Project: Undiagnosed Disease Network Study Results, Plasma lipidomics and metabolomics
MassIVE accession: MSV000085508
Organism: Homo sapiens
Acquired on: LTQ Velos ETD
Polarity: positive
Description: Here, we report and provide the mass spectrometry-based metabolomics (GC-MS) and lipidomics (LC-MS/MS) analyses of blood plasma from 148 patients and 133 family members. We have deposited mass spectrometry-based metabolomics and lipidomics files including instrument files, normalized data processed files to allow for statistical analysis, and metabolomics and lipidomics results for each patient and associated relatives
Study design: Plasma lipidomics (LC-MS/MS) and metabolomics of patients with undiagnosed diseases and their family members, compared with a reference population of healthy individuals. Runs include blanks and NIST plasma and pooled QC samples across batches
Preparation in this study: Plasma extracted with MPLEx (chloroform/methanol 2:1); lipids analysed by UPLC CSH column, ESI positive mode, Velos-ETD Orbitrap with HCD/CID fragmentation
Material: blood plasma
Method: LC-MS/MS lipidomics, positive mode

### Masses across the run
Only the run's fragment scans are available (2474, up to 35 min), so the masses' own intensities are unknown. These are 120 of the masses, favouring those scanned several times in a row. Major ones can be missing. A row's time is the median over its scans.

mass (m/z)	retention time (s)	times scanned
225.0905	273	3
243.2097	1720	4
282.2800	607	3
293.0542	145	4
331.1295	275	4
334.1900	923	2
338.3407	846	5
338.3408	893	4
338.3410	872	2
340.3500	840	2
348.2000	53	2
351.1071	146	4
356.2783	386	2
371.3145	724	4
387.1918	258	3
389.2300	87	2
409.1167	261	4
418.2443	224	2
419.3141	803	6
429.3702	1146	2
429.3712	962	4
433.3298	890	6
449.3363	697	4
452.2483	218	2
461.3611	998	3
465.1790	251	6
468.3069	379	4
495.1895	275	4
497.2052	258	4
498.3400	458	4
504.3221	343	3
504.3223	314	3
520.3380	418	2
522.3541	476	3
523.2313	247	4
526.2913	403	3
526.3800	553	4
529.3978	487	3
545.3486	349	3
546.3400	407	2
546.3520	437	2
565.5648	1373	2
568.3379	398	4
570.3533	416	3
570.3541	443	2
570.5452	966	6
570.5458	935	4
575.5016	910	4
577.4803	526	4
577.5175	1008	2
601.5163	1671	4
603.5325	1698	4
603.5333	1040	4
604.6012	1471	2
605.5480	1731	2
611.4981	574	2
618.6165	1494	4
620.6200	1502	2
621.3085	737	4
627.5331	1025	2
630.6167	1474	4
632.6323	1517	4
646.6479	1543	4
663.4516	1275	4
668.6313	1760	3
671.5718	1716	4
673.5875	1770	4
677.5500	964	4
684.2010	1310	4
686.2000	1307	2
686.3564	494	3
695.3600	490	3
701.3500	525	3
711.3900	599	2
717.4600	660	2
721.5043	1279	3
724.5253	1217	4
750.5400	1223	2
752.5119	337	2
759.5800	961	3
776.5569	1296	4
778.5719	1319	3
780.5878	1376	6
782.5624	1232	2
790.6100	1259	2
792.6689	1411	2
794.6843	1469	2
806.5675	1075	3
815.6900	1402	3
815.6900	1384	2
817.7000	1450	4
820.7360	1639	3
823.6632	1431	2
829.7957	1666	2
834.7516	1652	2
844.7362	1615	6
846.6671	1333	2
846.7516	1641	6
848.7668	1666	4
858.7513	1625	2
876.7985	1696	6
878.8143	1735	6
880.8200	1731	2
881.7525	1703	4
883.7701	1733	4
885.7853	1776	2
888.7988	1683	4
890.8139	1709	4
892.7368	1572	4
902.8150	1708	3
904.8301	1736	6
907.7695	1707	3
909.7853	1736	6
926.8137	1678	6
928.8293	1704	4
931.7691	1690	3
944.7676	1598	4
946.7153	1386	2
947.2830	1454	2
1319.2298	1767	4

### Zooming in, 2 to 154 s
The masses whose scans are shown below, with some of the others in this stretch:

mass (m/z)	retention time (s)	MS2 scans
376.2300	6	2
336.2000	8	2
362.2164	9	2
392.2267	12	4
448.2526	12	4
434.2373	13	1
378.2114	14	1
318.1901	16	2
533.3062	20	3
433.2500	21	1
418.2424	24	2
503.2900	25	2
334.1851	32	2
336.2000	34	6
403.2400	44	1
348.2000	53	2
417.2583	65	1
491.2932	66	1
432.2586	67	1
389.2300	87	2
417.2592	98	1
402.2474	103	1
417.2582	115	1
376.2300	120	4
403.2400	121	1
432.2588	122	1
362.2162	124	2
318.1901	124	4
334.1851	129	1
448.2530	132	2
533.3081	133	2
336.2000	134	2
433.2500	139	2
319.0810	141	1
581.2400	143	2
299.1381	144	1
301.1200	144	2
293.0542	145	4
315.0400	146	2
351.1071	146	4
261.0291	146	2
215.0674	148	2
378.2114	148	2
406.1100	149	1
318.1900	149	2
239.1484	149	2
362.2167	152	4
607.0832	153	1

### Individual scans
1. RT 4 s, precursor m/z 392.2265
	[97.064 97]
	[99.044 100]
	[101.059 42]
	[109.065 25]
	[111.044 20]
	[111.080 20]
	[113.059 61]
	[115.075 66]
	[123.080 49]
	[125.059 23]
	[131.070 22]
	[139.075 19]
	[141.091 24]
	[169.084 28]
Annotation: Tentative composition C18H34NO8+. Confidence 0.64.
Assigned peaks:
141.091 C8H13O2+
139.075 C8H11O2+
131.070 C6H11O3+
125.059 C7H9O2+
123.080 C8H11O+
115.075 C6H11O2+
113.059 C6H9O2+
111.080 C7H11O+
111.044 C6H7O2+
109.065 C7H9O+
101.059 C5H9O2+
99.044 C5H7O2+
97.064 C6H9O+

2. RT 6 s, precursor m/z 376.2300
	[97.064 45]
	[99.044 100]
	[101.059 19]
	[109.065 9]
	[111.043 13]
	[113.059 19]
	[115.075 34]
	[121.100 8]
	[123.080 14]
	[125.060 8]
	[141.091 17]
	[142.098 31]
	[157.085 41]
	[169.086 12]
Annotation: Formula candidates: C16H35NNaO7+, score 0.74. If right, neutral C16H35NO7, [M+Na]+. If C16H35NNaO7+: assigned ions: 169.086 C9H13O3+, 157.085 C8H13O3+, 141.091 C8H13O2+, 125.060 C7H9O2+, 123.080 C8H11O+, 121.100 C9H13+, 115.075 C6H11O2+, 113.059 C6H9O2+, 111.043 C6H7O2+, 109.065 C7H9O+, 101.059 C5H9O2+, 99.044 C5H7O2+, 97.064 C6H9O+.

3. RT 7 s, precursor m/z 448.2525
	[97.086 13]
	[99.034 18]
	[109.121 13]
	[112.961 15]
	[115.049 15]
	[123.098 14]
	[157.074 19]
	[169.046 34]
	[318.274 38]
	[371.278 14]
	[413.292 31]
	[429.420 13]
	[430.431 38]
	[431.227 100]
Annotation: Precursor loses NH3 to 431.227.

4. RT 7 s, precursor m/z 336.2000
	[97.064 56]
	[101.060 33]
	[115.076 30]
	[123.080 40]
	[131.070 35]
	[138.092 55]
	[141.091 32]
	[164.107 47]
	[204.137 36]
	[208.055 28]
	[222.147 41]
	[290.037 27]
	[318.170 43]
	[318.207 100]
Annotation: Tentative composition C15H30NO7+. This ion alone may not settle the call. Confidence 0.69.
Assigned peaks:
204.137 C13H18NO+
164.107 C10H14NO+
141.091 C8H13O2+ (loss of C7H17NO5)
138.092 C8H12NO+
131.070 C6H11O3+
123.080 C8H11O+
115.076 C6H11O2+
101.060 C5H9O2+
97.064 C6H9O+

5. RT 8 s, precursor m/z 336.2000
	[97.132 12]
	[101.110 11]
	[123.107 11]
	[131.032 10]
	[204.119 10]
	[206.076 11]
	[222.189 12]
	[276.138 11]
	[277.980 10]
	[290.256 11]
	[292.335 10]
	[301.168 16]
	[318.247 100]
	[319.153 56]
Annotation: Tentative composition C15H30NO7+. This ion alone may not settle the call. Much of the strong signal is not assigned to this ion.

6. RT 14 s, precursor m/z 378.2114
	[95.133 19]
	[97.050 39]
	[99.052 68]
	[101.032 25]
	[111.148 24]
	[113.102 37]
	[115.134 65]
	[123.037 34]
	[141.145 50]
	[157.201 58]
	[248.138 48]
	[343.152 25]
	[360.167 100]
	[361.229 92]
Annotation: By mass alone: 97.050 C3H5N4+.

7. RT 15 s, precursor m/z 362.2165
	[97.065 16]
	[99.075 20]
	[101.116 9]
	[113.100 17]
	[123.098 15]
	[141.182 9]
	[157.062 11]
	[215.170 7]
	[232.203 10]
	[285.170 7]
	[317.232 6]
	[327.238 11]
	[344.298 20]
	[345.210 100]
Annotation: Ion formula C17H32NO7+; adduct and structure open. A better scan would help confirm this. Much of the strong signal is not assigned to this ion.

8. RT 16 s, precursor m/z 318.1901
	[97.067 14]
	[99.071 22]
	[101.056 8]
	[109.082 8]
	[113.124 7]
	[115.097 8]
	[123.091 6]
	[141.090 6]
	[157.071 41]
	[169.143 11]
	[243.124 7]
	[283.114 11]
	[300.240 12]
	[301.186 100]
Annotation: Ion formula C15H28NO6+; adduct and structure open. A better scan would help confirm this. Much of the strong signal is not assigned to this ion.

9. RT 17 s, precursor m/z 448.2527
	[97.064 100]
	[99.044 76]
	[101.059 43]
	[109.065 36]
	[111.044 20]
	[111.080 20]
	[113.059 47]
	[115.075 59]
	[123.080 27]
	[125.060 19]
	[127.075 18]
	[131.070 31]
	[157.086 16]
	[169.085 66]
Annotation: Tentative composition C21H38NO9+. Confidence 0.59.
Assigned peaks:
169.085 C9H13O3+
157.086 C8H13O3+
131.070 C6H11O3+
127.075 C7H11O2+
125.060 C7H9O2+
123.080 C8H11O+
115.075 C6H11O2+
113.059 C6H9O2+
111.080 C7H11O+
111.044 C6H7O2+
109.065 C7H9O+
101.059 C5H9O2+
99.044 C5H7O2+
97.064 C6H9O+

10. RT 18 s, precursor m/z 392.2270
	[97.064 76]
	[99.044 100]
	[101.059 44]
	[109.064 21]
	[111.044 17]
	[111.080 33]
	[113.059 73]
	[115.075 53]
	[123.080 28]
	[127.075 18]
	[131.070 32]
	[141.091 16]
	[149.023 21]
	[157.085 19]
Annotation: Tentative composition C18H34NO8+. Confidence 0.64.
Assigned peaks:
157.085 C8H13O3+
149.023 C8H5O3+
141.091 C8H13O2+
131.070 C6H11O3+
127.075 C7H11O2+
123.080 C8H11O+
115.075 C6H11O2+
113.059 C6H9O2+
111.080 C7H11O+
111.044 C6H7O2+
109.064 C7H9O+
101.059 C5H9O2+
99.044 C5H7O2+
97.064 C6H9O+

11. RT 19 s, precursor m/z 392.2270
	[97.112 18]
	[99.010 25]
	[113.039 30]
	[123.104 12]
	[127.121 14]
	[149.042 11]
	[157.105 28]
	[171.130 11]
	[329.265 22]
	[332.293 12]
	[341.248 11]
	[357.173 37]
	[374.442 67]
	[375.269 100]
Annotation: By mass alone: 113.039 C9H5+.

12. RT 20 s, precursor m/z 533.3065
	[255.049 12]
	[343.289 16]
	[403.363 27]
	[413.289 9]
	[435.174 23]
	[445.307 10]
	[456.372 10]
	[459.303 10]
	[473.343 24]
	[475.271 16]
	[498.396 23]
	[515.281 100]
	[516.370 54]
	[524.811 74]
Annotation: Tentative composition C30H45O8+. A better scan would help confirm this. Much of the strong signal is not assigned to this ion.

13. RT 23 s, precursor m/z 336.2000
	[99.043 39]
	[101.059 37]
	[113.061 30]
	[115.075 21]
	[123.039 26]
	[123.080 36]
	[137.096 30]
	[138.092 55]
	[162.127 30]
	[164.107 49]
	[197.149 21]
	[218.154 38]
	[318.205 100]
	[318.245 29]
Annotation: Tentative composition C15H30NO7+. This ion alone may not settle the call. Confidence 0.63.
Assigned peaks:
218.154 C14H20NO+
164.107 C10H14NO+
162.127 C11H16N+
138.092 C8H12NO+
137.096 C9H13O+
123.080 C8H11O+
115.075 C6H11O2+
101.059 C5H9O2+
99.043 C5H7O2+

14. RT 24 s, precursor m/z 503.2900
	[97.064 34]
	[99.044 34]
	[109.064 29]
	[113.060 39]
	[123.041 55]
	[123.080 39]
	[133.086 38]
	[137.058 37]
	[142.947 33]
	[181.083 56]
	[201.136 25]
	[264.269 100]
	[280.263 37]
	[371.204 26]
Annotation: By mass alone: 133.086 C6H13O3+, 123.080 C8H11O+, 113.060 C6H9O2+, 99.044 C5H7O2+, 97.064 C6H9O+. Commonly read as 133.086 (polyethylene glycol unit), though other structures fit.

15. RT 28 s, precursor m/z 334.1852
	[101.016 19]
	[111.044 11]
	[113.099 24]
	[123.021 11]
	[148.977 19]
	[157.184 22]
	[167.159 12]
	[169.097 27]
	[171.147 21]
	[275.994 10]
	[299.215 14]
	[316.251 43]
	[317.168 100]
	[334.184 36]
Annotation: By mass alone: 169.097 C8H13N2O2+, 111.044 C6H7O2+.

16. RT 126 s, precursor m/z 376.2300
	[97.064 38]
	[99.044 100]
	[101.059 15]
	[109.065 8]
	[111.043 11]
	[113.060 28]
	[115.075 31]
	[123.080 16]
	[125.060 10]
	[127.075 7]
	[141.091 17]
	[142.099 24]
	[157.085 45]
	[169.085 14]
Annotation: Formula candidates: C16H35NNaO7+, score 0.79. If right, neutral C16H35NO7, [M+Na]+. If C16H35NNaO7+: fragments: 169.085 C9H13O3+, 157.085 C8H13O3+, 141.091 C8H13O2+, 127.075 C7H11O2+, 125.060 C7H9O2+, 123.080 C8H11O+, 115.075 C6H11O2+, 113.060 C6H9O2+, 111.043 C6H7O2+, 109.065 C7H9O+, 101.059 C5H9O2+, 99.044 C5H7O2+, 97.064 C6H9O+.

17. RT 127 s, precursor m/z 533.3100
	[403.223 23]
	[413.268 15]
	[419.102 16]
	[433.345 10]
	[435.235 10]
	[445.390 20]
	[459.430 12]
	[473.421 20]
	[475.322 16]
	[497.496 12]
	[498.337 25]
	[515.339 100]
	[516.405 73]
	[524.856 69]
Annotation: Tentative composition C30H45O8+. A better scan would help confirm this. Much of the strong signal is not assigned to this ion.

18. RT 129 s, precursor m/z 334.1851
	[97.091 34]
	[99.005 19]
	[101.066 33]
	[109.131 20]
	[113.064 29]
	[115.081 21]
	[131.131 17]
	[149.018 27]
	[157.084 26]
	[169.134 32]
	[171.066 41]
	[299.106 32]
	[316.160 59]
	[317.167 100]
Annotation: Ion formula C15H28NO7+; adduct and structure open. A better scan would help confirm this. Much of the strong signal is not assigned to this ion.

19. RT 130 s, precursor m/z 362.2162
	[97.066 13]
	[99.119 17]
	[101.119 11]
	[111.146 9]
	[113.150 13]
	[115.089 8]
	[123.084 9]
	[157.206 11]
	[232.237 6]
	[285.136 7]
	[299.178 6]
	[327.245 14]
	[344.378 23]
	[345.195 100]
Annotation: Ion formula C17H32NO7+; adduct and structure open. A better scan would help confirm this.

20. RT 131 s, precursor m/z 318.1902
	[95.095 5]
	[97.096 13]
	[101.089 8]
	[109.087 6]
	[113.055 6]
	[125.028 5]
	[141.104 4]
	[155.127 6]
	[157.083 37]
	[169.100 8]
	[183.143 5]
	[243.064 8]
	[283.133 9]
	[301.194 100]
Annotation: Ion formula C15H28NO6+; adduct and structure open. A better scan would help confirm this. Much of the strong signal is not assigned to this ion.

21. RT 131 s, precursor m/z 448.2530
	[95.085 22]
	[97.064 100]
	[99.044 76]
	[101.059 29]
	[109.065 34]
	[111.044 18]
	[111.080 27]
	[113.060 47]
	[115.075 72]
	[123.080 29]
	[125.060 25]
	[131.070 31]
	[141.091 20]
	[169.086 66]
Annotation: Tentative composition C21H38NO9+. Confidence 0.59.
Assigned peaks:
169.086 C9H13O3+
141.091 C8H13O2+
131.070 C6H11O3+
125.060 C7H9O2+
123.080 C8H11O+
115.075 C6H11O2+
113.060 C6H9O2+
111.080 C7H11O+
111.044 C6H7O2+
109.065 C7H9O+
101.059 C5H9O2+
99.044 C5H7O2+
97.064 C6H9O+
95.085 C7H11+

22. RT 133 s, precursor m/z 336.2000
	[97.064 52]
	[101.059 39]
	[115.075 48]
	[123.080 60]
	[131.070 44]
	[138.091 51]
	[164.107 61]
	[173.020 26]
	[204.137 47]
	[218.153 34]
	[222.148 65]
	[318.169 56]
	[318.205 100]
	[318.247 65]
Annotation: Tentative composition C15H30NO7+. This ion alone may not settle the call. Confidence 0.72.
Assigned peaks:
222.148 C13H20NO2+
218.153 C14H20NO+
204.137 C13H18NO+
164.107 C10H14NO+
138.091 C8H12NO+
131.070 C6H11O3+
123.080 C8H11O+
115.075 C6H11O2+
101.059 C5H9O2+
97.064 C6H9O+

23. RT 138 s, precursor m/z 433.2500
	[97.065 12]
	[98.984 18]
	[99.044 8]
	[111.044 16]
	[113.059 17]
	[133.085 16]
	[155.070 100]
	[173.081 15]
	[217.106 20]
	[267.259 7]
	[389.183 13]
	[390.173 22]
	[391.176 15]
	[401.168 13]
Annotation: By mass alone: 155.070 C8H11O3+, 133.085 C6H13O3+, 113.059 C6H9O2+, 111.044 C6H7O2+, 99.044 C5H7O2+, 97.065 C6H9O+. Commonly read as 133.085 (polyethylene glycol unit), though other structures fit.

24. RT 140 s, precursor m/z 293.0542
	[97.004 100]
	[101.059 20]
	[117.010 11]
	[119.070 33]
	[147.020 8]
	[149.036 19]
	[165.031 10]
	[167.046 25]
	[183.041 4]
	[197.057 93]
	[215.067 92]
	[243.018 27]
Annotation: Likely inorganic or metal-containing ion. A better scan would help confirm this. Confidence 0.78.

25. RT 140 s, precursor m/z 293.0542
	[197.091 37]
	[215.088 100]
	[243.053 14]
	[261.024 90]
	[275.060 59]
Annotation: Likely inorganic or metal-containing ion. A better scan would help confirm this. Confidence 0.78.

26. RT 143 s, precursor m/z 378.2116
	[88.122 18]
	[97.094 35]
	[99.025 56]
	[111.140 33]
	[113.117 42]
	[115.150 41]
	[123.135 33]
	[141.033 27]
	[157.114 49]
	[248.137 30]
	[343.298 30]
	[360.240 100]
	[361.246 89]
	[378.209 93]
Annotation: Unassigned.

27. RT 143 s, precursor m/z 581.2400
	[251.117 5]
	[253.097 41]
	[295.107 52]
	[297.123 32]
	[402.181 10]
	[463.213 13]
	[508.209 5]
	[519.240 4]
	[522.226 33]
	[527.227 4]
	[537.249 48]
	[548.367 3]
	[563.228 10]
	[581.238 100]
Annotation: Ion C33H33N4O6+, likely [M+H]+ of C33H32N4O6; structure open. Confidence 0.75.
Assigned peaks:
581.238 precursor
563.228 C33H31N4O5+ (loss of H2O)
537.249 C32H33N4O4+ (loss of CO2)
527.227 C30H31N4O5+ (loss of C3H2O)
519.240 C32H31N4O3+ (loss of CH2O3)
508.209 C32H30NO5+ (loss of CH3N3O)
463.213 C29H27N4O2+ (loss of C4H6O4)
402.181 C24H24N3O3+ (loss of C9H9NO3)
297.123 C17H17N2O3+
295.107 C17H15N2O3+
253.097 C15H13N2O2+
251.117 C16H15N2O+

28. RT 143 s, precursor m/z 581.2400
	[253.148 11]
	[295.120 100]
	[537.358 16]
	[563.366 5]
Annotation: Tentative composition C33H33N4O6+. Confidence 0.73. Likely class: Tetrapyrroles and derivatives. A better scan would help confirm this.
Assigned peaks:
295.120 C18H17NO3+•

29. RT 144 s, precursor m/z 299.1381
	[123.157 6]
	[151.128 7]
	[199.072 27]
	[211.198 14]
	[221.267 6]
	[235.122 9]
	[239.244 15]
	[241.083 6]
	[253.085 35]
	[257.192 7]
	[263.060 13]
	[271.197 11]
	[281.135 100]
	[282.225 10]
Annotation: Tentative composition C17H19N2O3+. A better scan would help confirm this.

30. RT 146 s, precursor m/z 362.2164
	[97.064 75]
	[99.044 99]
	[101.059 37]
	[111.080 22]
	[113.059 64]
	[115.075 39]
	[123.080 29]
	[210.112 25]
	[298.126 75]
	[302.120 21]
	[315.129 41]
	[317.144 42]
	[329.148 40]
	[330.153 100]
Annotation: Ion formula C17H32NO7+; adduct and structure open. A better scan would help confirm this. Confidence 0.95.
Assigned peaks:
123.080 C8H11O+
115.075 C6H11O2+
113.059 C6H9O2+
111.080 C7H11O+
101.059 C5H9O2+
99.044 C5H7O2+
97.064 C6H9O+
Chance of each structure for C17H28O7 [M+NH4]+:
[6-oxo-6-(2-prop-2-enoyloxyethoxy)hexyl] 6-hydroxyhexanoate, C=CC(=O)OCCOC(=O)CCCCCOC(=O)CCCCCO: 0.10
C=CC(=O)OCCCOC(C1COC(C)(C)O1)C1COC(C)(C)O1: 0.04
not listed: 0.86

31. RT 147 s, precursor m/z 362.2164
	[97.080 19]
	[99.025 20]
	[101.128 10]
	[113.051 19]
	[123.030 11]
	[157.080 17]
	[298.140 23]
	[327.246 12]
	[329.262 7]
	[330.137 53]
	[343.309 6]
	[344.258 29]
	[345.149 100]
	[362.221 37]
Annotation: Ion formula C17H32NO7+; adduct and structure open. A better scan would help confirm this. Much of the strong signal is not assigned to this ion.

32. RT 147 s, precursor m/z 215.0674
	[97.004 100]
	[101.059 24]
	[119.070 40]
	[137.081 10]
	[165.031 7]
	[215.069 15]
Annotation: Tentative composition C6H16O6P+. Confidence 0.68. Likely class: Organic phosphonic acids and derivatives.
Assigned peaks:
215.069 precursor
165.031 C5H10O4P+
119.070 C5H11O3+ (loss of CH5O3P)
101.059 C5H9O2+
97.004 CH6O3P+ (loss of C5H10O3)

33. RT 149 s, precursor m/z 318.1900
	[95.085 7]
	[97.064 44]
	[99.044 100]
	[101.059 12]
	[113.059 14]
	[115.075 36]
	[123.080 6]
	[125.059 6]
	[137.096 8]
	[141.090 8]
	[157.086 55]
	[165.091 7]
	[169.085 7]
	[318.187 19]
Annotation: Ion C15H28NO6+, likely [M+NH4]+ of C15H24O6; structure open. Confidence 0.87.
Assigned peaks:
318.187 precursor
169.085 C9H13O3+ (loss of C6H15NO3)
165.091 C10H13O2+
157.086 C8H13O3+ (loss of C7H15NO3)
141.090 C8H13O2+ (loss of C7H15NO4)
137.096 C9H13O+ (loss of C6H15NO5)
125.059 C7H9O2+ (loss of C8H19NO4)
123.080 C8H11O+ (loss of C7H17NO5)
115.075 C6H11O2+
113.059 C6H9O2+
101.059 C5H9O2+
99.044 C5H7O2+
97.064 C6H9O+
95.085 C7H11+
Chance of each structure for C15H24O6 [M+NH4]+:
CC=COC1C(C2COC(C)(C)O2)OC2OC(C)(C)OC21: 0.11
not listed: 0.89

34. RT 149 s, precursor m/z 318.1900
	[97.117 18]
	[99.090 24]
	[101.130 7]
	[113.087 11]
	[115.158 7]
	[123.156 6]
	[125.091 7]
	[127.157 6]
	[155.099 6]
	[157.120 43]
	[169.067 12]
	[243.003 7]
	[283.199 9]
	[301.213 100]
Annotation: Ion formula C15H28NO6+; adduct and structure open. A better scan would help confirm this. Much of the strong signal is not assigned to this ion.

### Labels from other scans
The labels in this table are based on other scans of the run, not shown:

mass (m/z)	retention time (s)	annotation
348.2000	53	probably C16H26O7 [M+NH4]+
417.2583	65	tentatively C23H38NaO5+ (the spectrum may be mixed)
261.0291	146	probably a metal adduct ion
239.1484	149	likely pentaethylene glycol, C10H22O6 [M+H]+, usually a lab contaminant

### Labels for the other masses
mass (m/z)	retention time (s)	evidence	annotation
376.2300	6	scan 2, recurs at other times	no label (perhaps background, or a peak's tail)
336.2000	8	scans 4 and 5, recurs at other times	tentatively C15H30NO7+ (perhaps background, or a peak's tail)
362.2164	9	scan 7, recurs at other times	probably C17H32NO7+ (the spectrum may be mixed) (perhaps background, or a peak's tail)
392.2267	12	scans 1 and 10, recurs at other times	tentatively C18H34NO8+ (perhaps background, or a peak's tail)
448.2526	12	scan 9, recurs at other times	tentatively C21H38NO9+ (perhaps background, or a peak's tail)
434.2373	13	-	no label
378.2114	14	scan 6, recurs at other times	no label (perhaps background, or a peak's tail)
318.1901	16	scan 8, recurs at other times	probably C15H28NO6+ (the spectrum may be mixed) (perhaps background, or a peak's tail)
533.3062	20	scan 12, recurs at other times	tentatively C30H45O8+ (the spectrum may be mixed) (perhaps background, or a peak's tail)
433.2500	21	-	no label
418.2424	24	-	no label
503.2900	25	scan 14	no label
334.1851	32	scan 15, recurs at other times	no label (perhaps background, or a peak's tail)
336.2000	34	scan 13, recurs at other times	tentatively C15H30NO7+ (perhaps background, or a peak's tail)
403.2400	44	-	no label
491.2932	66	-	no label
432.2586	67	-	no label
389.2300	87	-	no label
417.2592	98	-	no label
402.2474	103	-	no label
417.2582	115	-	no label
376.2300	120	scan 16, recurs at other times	no label (perhaps background, or a peak's tail)
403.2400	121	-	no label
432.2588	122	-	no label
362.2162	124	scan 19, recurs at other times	probably C17H32NO7+ (perhaps background, or a peak's tail)
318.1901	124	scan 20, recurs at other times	probably C15H28NO6+ (the spectrum may be mixed) (perhaps background, or a peak's tail)
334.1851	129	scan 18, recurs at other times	probably C15H28NO7+ (the spectrum may be mixed) (perhaps background, or a peak's tail)
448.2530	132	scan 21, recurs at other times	tentatively C21H38NO9+ (perhaps background, or a peak's tail)
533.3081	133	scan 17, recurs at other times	tentatively C30H45O8+ (the spectrum may be mixed) (perhaps background, or a peak's tail)
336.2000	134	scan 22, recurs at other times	tentatively C15H30NO7+ (perhaps background, or a peak's tail)
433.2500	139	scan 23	no label
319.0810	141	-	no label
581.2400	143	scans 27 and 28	probably C33H32N4O6 [M+H]+
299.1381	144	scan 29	tentatively C17H19N2O3+
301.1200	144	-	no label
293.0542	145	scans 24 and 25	probably an inorganic or metal-containing ion
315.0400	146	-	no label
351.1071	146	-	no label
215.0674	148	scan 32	tentatively C6H16O6P+
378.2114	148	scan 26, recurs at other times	no label (perhaps background, or a peak's tail)
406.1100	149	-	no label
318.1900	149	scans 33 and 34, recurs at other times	probably C15H24O6 [M+NH4]+ (perhaps background, or a peak's tail)
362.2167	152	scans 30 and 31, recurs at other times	probably C17H32NO7+ (perhaps background, or a peak's tail)
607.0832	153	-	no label